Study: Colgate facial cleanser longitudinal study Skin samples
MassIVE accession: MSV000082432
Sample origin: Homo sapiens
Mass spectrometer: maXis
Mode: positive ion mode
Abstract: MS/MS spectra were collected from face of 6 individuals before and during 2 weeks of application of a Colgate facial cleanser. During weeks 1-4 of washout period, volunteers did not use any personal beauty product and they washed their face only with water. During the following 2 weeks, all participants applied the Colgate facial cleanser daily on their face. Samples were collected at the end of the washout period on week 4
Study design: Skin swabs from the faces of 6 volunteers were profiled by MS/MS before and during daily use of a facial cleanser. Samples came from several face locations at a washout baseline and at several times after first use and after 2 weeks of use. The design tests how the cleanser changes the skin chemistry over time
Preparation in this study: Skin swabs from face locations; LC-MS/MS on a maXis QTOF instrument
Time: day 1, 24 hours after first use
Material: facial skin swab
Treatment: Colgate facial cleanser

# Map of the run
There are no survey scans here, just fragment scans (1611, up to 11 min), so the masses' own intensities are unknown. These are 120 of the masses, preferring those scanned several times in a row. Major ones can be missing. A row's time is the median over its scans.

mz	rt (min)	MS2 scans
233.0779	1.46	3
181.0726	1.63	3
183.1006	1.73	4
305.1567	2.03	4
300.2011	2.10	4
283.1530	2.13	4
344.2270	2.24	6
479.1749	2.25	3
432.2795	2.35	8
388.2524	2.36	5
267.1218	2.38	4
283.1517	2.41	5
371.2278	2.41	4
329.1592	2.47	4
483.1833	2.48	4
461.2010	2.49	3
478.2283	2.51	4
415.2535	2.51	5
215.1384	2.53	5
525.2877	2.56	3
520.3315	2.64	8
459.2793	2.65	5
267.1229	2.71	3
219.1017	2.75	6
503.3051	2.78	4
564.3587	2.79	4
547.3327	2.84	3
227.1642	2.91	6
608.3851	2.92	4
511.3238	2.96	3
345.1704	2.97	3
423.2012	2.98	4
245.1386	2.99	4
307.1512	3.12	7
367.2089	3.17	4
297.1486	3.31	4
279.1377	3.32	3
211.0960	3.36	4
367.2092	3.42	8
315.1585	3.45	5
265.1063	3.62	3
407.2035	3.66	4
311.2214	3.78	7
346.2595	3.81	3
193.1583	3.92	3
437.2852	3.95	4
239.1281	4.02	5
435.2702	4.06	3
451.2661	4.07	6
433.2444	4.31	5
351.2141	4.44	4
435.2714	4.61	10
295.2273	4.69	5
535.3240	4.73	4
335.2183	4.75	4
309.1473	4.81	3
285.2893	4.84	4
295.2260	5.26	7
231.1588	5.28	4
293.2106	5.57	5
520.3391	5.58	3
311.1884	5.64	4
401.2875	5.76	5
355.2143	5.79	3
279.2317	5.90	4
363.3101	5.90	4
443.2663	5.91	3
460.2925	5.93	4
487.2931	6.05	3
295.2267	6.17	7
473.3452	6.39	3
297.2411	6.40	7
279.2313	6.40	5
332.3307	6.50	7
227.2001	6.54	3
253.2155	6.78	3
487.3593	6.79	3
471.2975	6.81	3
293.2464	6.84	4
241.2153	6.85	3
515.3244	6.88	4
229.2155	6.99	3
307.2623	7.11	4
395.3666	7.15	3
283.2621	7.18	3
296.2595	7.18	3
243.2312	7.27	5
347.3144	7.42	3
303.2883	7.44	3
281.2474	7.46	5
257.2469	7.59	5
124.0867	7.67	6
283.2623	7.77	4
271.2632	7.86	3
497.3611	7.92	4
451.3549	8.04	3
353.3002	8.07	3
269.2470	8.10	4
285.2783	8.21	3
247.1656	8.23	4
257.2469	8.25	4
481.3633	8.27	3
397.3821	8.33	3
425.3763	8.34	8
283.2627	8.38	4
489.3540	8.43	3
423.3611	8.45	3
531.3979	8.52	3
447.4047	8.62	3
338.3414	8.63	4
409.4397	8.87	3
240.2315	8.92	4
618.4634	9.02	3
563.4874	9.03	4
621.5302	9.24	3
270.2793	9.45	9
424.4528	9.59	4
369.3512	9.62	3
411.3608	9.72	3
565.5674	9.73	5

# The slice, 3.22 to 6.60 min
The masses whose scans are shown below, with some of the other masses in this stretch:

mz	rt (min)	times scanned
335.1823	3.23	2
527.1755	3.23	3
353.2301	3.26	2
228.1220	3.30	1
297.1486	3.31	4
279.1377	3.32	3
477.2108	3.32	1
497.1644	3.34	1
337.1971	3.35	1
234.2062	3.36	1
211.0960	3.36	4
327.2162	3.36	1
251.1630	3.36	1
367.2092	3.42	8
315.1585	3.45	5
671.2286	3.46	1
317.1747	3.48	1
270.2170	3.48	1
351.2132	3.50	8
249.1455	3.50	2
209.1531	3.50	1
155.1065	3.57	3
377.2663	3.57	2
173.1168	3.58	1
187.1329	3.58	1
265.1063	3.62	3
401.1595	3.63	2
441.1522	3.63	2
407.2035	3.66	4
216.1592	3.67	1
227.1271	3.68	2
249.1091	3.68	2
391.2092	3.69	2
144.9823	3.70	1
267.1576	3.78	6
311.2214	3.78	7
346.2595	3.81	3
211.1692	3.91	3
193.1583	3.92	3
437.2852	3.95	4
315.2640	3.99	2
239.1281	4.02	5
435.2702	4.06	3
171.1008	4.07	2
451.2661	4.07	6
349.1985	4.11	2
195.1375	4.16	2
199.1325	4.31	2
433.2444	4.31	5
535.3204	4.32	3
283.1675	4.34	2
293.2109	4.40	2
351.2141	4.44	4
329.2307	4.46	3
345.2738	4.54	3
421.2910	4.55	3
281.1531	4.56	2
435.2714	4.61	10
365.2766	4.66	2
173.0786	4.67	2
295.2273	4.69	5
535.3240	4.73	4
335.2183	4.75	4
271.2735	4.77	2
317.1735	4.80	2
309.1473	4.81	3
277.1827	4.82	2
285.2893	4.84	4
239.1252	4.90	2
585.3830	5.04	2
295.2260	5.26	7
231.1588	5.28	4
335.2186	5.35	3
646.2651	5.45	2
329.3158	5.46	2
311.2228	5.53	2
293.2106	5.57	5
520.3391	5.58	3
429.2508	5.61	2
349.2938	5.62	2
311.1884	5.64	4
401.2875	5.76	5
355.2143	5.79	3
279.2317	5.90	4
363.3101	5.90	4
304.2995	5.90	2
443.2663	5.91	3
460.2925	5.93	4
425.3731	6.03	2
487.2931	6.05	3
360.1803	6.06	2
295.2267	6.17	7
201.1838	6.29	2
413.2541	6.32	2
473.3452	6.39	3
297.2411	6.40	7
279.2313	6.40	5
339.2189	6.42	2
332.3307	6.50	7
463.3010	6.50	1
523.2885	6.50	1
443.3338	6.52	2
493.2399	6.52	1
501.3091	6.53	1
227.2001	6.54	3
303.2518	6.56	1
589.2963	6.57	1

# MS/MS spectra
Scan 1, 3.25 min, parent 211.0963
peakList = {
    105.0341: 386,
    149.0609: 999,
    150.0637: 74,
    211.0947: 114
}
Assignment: Likely 2-(2-Hydroxyethoxy)ethyl benzoate, O=C(OCCOCCO)c1ccccc1 (C11H14O4, [M+H]+).
Possible structures for C11H14O4 [M+H]+ (probability):
- 2-(2-Hydroxyethoxy)ethyl benzoate, O=C(OCCOCCO)c1ccccc1, p=76%
- not listed, p=24%

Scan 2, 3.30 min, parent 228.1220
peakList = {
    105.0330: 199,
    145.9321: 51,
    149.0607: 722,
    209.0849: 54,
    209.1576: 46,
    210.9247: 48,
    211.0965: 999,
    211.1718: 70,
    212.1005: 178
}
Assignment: Elutes with scan 1, and together they fit one molecule, C11H14O4, as [M+H]+ there and [M+NH4]+ here. Mass differences fit NH3 to 211.0965. Likely 2-(2-Hydroxyethoxy)ethyl benzoate, O=C(OCCOCCO)c1ccccc1 (C11H14O4, [M+NH4]+). A better scan would help confirm this.
Possible structures for C11H14O4 [M+NH4]+ (probability):
- 2-(2-Hydroxyethoxy)ethyl benzoate, O=C(OCCOCCO)c1ccccc1, p=71%
- not listed, p=29%

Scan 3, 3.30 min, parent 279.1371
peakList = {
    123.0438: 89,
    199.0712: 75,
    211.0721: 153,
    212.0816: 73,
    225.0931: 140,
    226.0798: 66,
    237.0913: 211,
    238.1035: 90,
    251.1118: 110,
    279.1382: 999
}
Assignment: Mass differences fit C3H6 to 237.0913. Assigned product ions: 237.0913 C16H13O2+, 123.0438 C7H7O2+. Best ion formula, uncertain: C19H19O2+.

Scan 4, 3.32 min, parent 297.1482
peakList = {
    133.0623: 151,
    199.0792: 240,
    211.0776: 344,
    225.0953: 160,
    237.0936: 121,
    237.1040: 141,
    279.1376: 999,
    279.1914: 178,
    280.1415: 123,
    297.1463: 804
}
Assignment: Mass differences fit H2O to 279.1376. Likely formula C19H20O3 ([M+H]+, ion C19H21O3+).

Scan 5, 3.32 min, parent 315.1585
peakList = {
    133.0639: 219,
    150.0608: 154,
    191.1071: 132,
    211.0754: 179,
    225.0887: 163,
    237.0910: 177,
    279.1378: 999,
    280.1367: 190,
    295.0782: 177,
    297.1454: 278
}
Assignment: Mass differences fit 2 H2O to 279.1378. Likely formula C19H22O4 ([M+H]+, ion C19H23O4+).

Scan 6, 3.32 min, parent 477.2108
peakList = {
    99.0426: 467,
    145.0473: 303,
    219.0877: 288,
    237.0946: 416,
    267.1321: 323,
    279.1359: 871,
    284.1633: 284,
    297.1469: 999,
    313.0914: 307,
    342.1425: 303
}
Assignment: Mass differences fit C6H12O6 to 297.1469. Composition C25H33O9+; not identified further. A better scan would help confirm this.

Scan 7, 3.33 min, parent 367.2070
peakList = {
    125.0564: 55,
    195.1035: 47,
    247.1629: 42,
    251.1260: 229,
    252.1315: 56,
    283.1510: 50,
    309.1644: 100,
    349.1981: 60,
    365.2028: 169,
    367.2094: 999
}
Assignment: Mass differences fit H2O to 349.1981. Best ion formula, uncertain: C18H32NaO6+. A better scan would help confirm this.

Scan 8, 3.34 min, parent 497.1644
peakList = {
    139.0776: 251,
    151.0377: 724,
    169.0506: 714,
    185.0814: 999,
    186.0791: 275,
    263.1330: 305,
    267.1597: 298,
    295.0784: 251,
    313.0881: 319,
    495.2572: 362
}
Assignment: Composition C23H29O12+; not identified further. A better scan would help confirm this.

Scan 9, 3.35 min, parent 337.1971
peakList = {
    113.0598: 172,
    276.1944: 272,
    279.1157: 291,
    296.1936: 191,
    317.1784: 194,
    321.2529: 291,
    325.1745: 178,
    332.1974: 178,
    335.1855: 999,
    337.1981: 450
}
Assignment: Ranked ion formulas (unconfirmed): C17H30NaO5+ 0.12. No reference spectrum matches.

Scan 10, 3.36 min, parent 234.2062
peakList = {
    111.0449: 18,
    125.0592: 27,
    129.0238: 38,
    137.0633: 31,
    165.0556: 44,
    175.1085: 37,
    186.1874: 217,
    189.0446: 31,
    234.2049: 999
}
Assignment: Composition C12H28NO3+; not identified further. A better scan would help confirm this.

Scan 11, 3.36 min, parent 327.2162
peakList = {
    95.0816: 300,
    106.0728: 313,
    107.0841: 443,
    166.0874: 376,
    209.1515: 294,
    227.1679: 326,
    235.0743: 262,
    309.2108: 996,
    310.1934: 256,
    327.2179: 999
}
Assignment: Best ion formula, uncertain: C18H31O5+. Some main peaks are unassigned, so the spectrum may be mixed.

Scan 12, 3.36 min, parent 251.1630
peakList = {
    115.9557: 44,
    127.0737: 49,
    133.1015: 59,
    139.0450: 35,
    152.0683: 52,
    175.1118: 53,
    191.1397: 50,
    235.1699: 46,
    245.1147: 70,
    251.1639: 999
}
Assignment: Assigned product ions: 175.1118 C12H15O+, 133.1015 C10H13+. Best ion formula, uncertain: C15H23O3+.

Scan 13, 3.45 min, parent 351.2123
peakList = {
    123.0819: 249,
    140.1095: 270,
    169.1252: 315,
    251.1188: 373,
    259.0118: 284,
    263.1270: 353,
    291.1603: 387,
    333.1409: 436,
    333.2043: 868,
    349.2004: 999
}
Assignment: Mass differences fit H2O to 333.2043. No formula scored well. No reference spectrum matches.

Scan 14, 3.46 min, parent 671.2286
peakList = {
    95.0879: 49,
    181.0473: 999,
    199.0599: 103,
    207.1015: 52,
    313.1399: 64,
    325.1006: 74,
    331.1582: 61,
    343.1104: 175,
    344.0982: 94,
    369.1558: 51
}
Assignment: Best ion formula, uncertain: C34H39O14+. A better scan would help confirm this. Some main peaks are unassigned, so the spectrum may be mixed.

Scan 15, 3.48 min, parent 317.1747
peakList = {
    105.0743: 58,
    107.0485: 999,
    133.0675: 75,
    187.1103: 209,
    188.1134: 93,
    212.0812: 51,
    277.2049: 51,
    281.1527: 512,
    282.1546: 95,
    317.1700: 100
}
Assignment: Mass differences fit 2 H2O to 281.1527. Assigned ions: 281.1527 C19H21O2+, 187.1103 C13H15O+, 107.0485 C7H7O+. Likely formula C19H24O4 ([M+H]+, ion C19H25O4+).

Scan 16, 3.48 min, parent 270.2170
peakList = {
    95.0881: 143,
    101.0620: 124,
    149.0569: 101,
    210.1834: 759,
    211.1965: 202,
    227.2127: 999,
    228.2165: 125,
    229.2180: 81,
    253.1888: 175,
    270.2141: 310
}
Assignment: Mass differences fit HNCO to 227.2127. Best ion formula, uncertain: C14H28N3O2+.

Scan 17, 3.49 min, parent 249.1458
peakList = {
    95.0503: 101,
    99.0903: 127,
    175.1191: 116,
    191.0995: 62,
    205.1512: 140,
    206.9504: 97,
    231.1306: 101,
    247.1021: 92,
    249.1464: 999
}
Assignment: Best ion formula, uncertain: C13H22NaO3+. A better scan would help confirm this.

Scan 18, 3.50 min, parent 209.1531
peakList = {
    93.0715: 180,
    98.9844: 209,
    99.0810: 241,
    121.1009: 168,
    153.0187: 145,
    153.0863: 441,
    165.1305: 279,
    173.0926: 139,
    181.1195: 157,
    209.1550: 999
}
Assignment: Composition C13H21O2+; not identified further. A better scan would help confirm this.

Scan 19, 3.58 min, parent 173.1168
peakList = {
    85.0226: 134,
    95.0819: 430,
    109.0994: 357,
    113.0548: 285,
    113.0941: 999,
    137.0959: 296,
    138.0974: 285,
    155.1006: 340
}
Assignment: Mass differences fit 2 H2O to 137.0959. Composition C9H17O3+; not identified further. A better scan would help confirm this.

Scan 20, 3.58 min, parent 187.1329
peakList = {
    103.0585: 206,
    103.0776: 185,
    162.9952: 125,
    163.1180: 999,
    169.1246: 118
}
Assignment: Best ion formula, uncertain: C10H19O3+. Some main peaks are unassigned, so the spectrum may be mixed.

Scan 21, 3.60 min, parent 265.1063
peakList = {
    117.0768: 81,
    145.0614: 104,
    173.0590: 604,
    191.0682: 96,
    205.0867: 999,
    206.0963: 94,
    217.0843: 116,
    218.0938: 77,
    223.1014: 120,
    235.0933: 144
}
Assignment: Mass differences fit C2H4O2 to 205.0867. Composition C14H17O5+; not identified further. A better scan would help confirm this.

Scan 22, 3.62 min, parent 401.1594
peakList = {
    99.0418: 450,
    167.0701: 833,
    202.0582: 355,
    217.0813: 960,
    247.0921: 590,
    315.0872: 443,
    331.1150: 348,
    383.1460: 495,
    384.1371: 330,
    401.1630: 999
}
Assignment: Composition C22H25O7+; not identified further. A better scan would help confirm this. Some main peaks are unassigned, so the spectrum may be mixed.

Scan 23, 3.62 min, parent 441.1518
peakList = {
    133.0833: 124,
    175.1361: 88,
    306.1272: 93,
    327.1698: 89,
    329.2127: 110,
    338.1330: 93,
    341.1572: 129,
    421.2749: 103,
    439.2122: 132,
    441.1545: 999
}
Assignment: Best ion formula, uncertain: C22H26NaO8+. A better scan would help confirm this.

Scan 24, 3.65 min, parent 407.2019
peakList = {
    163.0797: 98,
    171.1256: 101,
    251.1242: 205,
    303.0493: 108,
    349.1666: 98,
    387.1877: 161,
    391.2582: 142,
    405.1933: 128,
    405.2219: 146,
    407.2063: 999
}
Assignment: Best ion formula, uncertain: C22H31O7+. A better scan would help confirm this.

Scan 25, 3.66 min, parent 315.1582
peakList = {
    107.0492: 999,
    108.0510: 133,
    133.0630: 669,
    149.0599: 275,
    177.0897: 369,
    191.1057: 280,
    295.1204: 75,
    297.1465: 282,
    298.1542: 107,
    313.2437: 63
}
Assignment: Mass differences fit H2O to 297.1465. Likely formula C19H22O4 ([M+H]+, ion C19H23O4+). A better scan would help confirm this.

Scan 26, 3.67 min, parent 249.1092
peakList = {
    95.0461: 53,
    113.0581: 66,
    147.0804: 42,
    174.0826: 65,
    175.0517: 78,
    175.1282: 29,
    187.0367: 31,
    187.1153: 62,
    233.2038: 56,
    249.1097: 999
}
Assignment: Assigned product ions: 147.0804 C10H11O+, 113.0581 C4H10NaO2+, 95.0461 C4H8NaO+. Best ion formula, uncertain: C12H18NaO4+.

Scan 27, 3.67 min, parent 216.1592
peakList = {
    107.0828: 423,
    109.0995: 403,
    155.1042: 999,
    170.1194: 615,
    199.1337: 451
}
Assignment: Mass differences fit NH3 to 199.1337. Composition C11H22NO3+; not identified further. A better scan would help confirm this. Some main peaks are unassigned, so the spectrum may be mixed.

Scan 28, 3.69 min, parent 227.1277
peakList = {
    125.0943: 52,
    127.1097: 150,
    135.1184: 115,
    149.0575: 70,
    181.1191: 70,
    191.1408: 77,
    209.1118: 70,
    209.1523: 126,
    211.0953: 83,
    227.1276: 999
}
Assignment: Composition C12H19O4+; not identified further. A better scan would help confirm this.

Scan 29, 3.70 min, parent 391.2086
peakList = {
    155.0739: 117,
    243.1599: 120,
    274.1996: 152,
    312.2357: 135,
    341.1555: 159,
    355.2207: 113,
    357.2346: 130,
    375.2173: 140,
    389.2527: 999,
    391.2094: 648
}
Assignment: Best ion formula, uncertain: C20H32NaO6+. A better scan would help confirm this.

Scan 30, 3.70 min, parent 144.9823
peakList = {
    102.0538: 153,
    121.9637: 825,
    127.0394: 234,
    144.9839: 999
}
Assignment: Best ion formula, uncertain: C5H2N2NaS+. A better scan would help confirm this. Some main peaks are unassigned, so the spectrum may be mixed.

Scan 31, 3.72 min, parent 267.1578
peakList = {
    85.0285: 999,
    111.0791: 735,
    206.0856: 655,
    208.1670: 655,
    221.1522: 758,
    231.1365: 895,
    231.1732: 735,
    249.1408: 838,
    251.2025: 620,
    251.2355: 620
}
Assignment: Mass differences fit 2 H2O to 231.1365, CH2O2 to 221.1522. Low-mass fragments fit 85.0285 C4H5O2+. No formula scored well. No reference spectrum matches.

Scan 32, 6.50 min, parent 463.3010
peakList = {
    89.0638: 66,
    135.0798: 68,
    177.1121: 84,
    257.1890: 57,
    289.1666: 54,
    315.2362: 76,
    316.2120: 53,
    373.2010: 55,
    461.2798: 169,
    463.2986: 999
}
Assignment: No formula scored well. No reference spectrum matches.

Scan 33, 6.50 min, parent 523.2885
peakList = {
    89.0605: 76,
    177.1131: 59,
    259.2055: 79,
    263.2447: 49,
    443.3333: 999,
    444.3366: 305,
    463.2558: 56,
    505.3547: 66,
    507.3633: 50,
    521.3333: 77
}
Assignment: Mass differences fit SO3 to 443.3333. Low-mass fragments fit 89.0605 C4H9O2+. No formula scored well. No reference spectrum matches.

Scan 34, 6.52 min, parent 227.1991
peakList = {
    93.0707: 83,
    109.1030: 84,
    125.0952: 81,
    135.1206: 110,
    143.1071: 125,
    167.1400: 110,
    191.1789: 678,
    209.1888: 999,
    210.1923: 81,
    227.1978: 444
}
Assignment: Mass differences fit H2O to 209.1888, 2 H2O to 191.1789. Assigned ions: 209.1888 C14H25O+, 191.1789 C14H23+, 143.1071 C8H15O2+. [M+H]+ of C14H26O2; a weak lead is delta-Tetradecalactone, CCCCCCCCCC1CCCC(=O)O1 or something close to it.
Possible structures for C14H26O2 [M+H]+ (probability):
- delta-Tetradecalactone, CCCCCCCCCC1CCCC(=O)O1, p=36%
- gamma-Tetradecalactone, CCCCCCCCCCC1CCC(=O)O1, p=7%
- 8-heptyloxocan-2-one, CCCCCCCC1CCCCCC(=O)O1, p=4%
- not listed, p=53%

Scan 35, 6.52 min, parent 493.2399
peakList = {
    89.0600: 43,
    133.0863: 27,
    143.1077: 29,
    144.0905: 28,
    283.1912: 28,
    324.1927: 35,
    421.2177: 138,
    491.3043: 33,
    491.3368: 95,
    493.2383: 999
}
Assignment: Best ion formula, uncertain: C24H38NaO9+. The call may need more than this one scan.

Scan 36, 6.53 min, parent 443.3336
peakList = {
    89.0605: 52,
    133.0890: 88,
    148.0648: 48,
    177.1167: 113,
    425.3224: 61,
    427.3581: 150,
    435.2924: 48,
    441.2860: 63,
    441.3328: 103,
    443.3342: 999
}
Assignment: Mass differences fit H2O to 425.3224. Low-mass fragments fit 89.0605 C4H9O2+. Often a marker: 89.0605 (polyethylene glycol unit); isomers are possible. No formula scored well. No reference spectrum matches.

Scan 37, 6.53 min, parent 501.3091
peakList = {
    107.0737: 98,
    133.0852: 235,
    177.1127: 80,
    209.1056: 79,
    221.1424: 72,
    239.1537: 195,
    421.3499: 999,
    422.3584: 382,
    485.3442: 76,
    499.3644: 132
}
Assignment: [M+H]+ of C23H48O9S; a weak lead is CCCCCCCCCCCCCOCCOCCOCCOCCOCCOS(=O)(=O)O or something close to it. Class: Organic sulfuric acids and derivatives. A better scan would help confirm this.

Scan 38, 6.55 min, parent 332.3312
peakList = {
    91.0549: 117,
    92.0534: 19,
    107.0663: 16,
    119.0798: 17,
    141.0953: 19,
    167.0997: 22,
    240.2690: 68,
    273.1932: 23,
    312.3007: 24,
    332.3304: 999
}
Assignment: Fragment formulas: 240.2690 C16H34N+, 91.0549 C7H7+. [M]+ of C23H42N; a weak lead is Benzyl-dimethyl-tetradecylammonium, CCCCCCCCCCCCCC[N+](C)(C)Cc1ccccc1 or something close to it.

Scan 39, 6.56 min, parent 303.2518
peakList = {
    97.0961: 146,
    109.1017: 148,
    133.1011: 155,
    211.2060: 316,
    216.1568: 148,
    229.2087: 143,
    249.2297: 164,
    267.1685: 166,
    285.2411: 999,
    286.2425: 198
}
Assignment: Mass differences fit H2O to 285.2411. Assigned product ions: 285.2411 C17H33O3+, 211.2060 C14H27O+, 133.1011 C10H13+. Likely the lipid MG 14:0 (C17H34O4, [M+H]+).

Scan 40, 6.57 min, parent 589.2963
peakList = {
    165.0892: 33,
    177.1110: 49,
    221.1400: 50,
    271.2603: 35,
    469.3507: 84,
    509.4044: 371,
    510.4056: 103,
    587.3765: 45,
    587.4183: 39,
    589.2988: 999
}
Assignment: No formula scored well. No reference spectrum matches.

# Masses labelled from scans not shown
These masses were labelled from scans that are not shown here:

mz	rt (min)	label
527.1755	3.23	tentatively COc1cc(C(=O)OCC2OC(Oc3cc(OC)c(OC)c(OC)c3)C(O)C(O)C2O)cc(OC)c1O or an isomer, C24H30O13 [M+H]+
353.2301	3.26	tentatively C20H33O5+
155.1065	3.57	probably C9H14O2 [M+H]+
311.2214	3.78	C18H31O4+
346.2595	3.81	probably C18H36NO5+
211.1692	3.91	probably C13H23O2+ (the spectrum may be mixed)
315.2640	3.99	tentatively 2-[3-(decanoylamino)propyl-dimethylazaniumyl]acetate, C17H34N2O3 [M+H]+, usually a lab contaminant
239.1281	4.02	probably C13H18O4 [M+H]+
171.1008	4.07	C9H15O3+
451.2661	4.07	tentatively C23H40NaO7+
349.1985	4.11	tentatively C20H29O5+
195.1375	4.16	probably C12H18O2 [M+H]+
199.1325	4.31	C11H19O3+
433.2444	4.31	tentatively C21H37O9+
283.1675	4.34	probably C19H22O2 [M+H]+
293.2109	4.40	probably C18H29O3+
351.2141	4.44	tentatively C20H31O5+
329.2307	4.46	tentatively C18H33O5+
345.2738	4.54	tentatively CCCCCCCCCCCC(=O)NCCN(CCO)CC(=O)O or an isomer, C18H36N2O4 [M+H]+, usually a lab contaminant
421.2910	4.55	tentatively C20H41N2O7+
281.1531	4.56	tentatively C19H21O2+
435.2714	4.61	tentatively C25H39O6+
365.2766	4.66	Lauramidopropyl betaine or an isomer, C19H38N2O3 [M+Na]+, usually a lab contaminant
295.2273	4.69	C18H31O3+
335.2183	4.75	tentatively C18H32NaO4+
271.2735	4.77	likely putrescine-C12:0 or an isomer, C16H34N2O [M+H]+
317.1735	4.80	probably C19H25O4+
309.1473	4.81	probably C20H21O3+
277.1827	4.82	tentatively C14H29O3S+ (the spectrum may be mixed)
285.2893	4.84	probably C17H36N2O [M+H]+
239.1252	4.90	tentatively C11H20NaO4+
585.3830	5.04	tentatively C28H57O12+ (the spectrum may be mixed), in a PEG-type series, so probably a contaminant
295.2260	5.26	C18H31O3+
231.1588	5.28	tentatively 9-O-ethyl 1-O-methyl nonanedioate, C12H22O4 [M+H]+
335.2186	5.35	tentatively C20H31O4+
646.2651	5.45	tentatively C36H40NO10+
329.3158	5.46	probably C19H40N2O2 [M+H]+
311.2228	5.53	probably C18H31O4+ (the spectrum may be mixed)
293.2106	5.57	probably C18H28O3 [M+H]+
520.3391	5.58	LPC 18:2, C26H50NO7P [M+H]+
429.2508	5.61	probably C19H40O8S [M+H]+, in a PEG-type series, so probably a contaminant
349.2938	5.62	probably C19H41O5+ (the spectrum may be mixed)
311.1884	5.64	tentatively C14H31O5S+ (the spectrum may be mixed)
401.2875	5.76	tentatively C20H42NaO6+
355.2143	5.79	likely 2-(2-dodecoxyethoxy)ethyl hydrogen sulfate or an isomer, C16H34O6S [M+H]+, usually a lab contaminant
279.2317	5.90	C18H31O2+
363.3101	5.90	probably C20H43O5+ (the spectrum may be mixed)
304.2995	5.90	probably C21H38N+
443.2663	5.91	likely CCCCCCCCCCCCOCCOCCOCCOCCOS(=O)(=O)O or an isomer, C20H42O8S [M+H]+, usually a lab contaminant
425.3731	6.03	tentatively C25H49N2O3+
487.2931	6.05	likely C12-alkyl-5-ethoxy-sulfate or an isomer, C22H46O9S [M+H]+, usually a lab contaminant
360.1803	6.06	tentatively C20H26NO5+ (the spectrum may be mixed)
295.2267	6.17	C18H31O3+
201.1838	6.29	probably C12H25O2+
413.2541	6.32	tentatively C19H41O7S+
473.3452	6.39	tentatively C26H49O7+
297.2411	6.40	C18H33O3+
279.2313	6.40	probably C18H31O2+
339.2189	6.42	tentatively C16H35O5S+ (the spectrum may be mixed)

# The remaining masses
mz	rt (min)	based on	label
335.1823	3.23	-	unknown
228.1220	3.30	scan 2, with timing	probably [M+NH4]+ of the molecule that gives 211.0960 (likely 2-(2-Hydroxyethoxy)ethyl benzoate), usually a lab contaminant
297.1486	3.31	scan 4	probably C19H20O3 [M+H]+
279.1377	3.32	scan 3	tentatively C19H19O2+
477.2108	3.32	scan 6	probably C25H33O9+
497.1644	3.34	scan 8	probably C23H29O12+
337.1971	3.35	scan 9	unknown
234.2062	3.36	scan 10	probably C12H28NO3+
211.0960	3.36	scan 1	likely 2-(2-Hydroxyethoxy)ethyl benzoate, C11H14O4 [M+H]+, usually a lab contaminant
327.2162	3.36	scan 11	tentatively C18H31O5+ (the spectrum may be mixed)
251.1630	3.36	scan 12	tentatively C15H23O3+
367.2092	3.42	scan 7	tentatively C18H32NaO6+
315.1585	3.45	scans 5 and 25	probably C19H22O4 [M+H]+
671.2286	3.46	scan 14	tentatively C34H39O14+ (the spectrum may be mixed)
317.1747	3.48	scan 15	probably C19H24O4 [M+H]+
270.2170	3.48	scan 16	tentatively C14H28N3O2+
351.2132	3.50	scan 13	unknown
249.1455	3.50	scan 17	tentatively C13H22NaO3+
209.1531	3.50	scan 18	probably C13H21O2+
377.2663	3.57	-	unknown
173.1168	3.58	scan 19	probably C9H17O3+
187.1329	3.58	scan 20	tentatively C10H19O3+ (the spectrum may be mixed)
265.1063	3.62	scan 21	probably C14H17O5+
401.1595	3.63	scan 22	probably C22H25O7+ (the spectrum may be mixed)
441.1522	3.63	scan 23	tentatively C22H26NaO8+
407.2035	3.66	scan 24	tentatively C22H31O7+
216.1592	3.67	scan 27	probably C11H22NO3+ (the spectrum may be mixed)
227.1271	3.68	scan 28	probably C12H19O4+
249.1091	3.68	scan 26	tentatively C12H18NaO4+
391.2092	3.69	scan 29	tentatively C20H32NaO6+
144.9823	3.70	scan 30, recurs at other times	tentatively C5H2N2NaS+ (the spectrum may be mixed) (perhaps background, or a peak's tail)
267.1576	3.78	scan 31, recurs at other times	unknown (perhaps background, or a peak's tail)
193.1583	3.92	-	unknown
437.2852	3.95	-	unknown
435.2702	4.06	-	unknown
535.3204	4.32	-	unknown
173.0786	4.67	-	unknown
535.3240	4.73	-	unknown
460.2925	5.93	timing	probably [M+NH4]+ of the molecule that gives 443.2663 (likely CCCCCCCCCCCCOCCOCCOCCOCCOS(=O)(=O)O or an isomer), usually a lab contaminant
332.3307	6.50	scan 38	tentatively Benzyl-dimethyl-tetradecylammonium or an isomer, C23H42N [M]+, usually a lab contaminant
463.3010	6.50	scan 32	unknown
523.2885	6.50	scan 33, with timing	probably [M+Na]+ of the molecule that gives 501.3091 (tentatively CCCCCCCCCCCCCOCCOCCOCCOCCOCCOS(=O)(=O)O or an isomer), usually a lab contaminant
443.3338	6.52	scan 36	unknown
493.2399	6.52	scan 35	tentatively C24H38NaO9+
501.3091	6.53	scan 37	tentatively CCCCCCCCCCCCCOCCOCCOCCOCCOCCOS(=O)(=O)O or an isomer, C23H48O9S [M+H]+, usually a lab contaminant
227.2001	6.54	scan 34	tentatively delta-Tetradecalactone or an isomer, C14H26O2 [M+H]+
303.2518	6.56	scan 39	likely MG 14:0, C17H34O4 [M+H]+
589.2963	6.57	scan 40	unknown

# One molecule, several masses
- At 3.36 min, 2 masses probably come from one molecule, likely 2-(2-Hydroxyethoxy)ethyl benzoate (C11H14O4), usually a lab contaminant: 211.0960 [M+H]+ and 228.1220 [M+NH4]+.
- At 5.91 min, 2 masses probably come from one molecule, likely CCCCCCCCCCCCOCCOCCOCCOCCOS(=O)(=O)O or an isomer (C20H42O8S), usually a lab contaminant: 443.2663 [M+H]+ and 460.2925 [M+NH4]+.
- At 6.53 min, 2 masses probably come from one molecule, tentatively CCCCCCCCCCCCCOCCOCCOCCOCCOCCOS(=O)(=O)O or an isomer (C23H48O9S), usually a lab contaminant: 501.3091 [M+H]+ and 523.2885 [M+Na]+.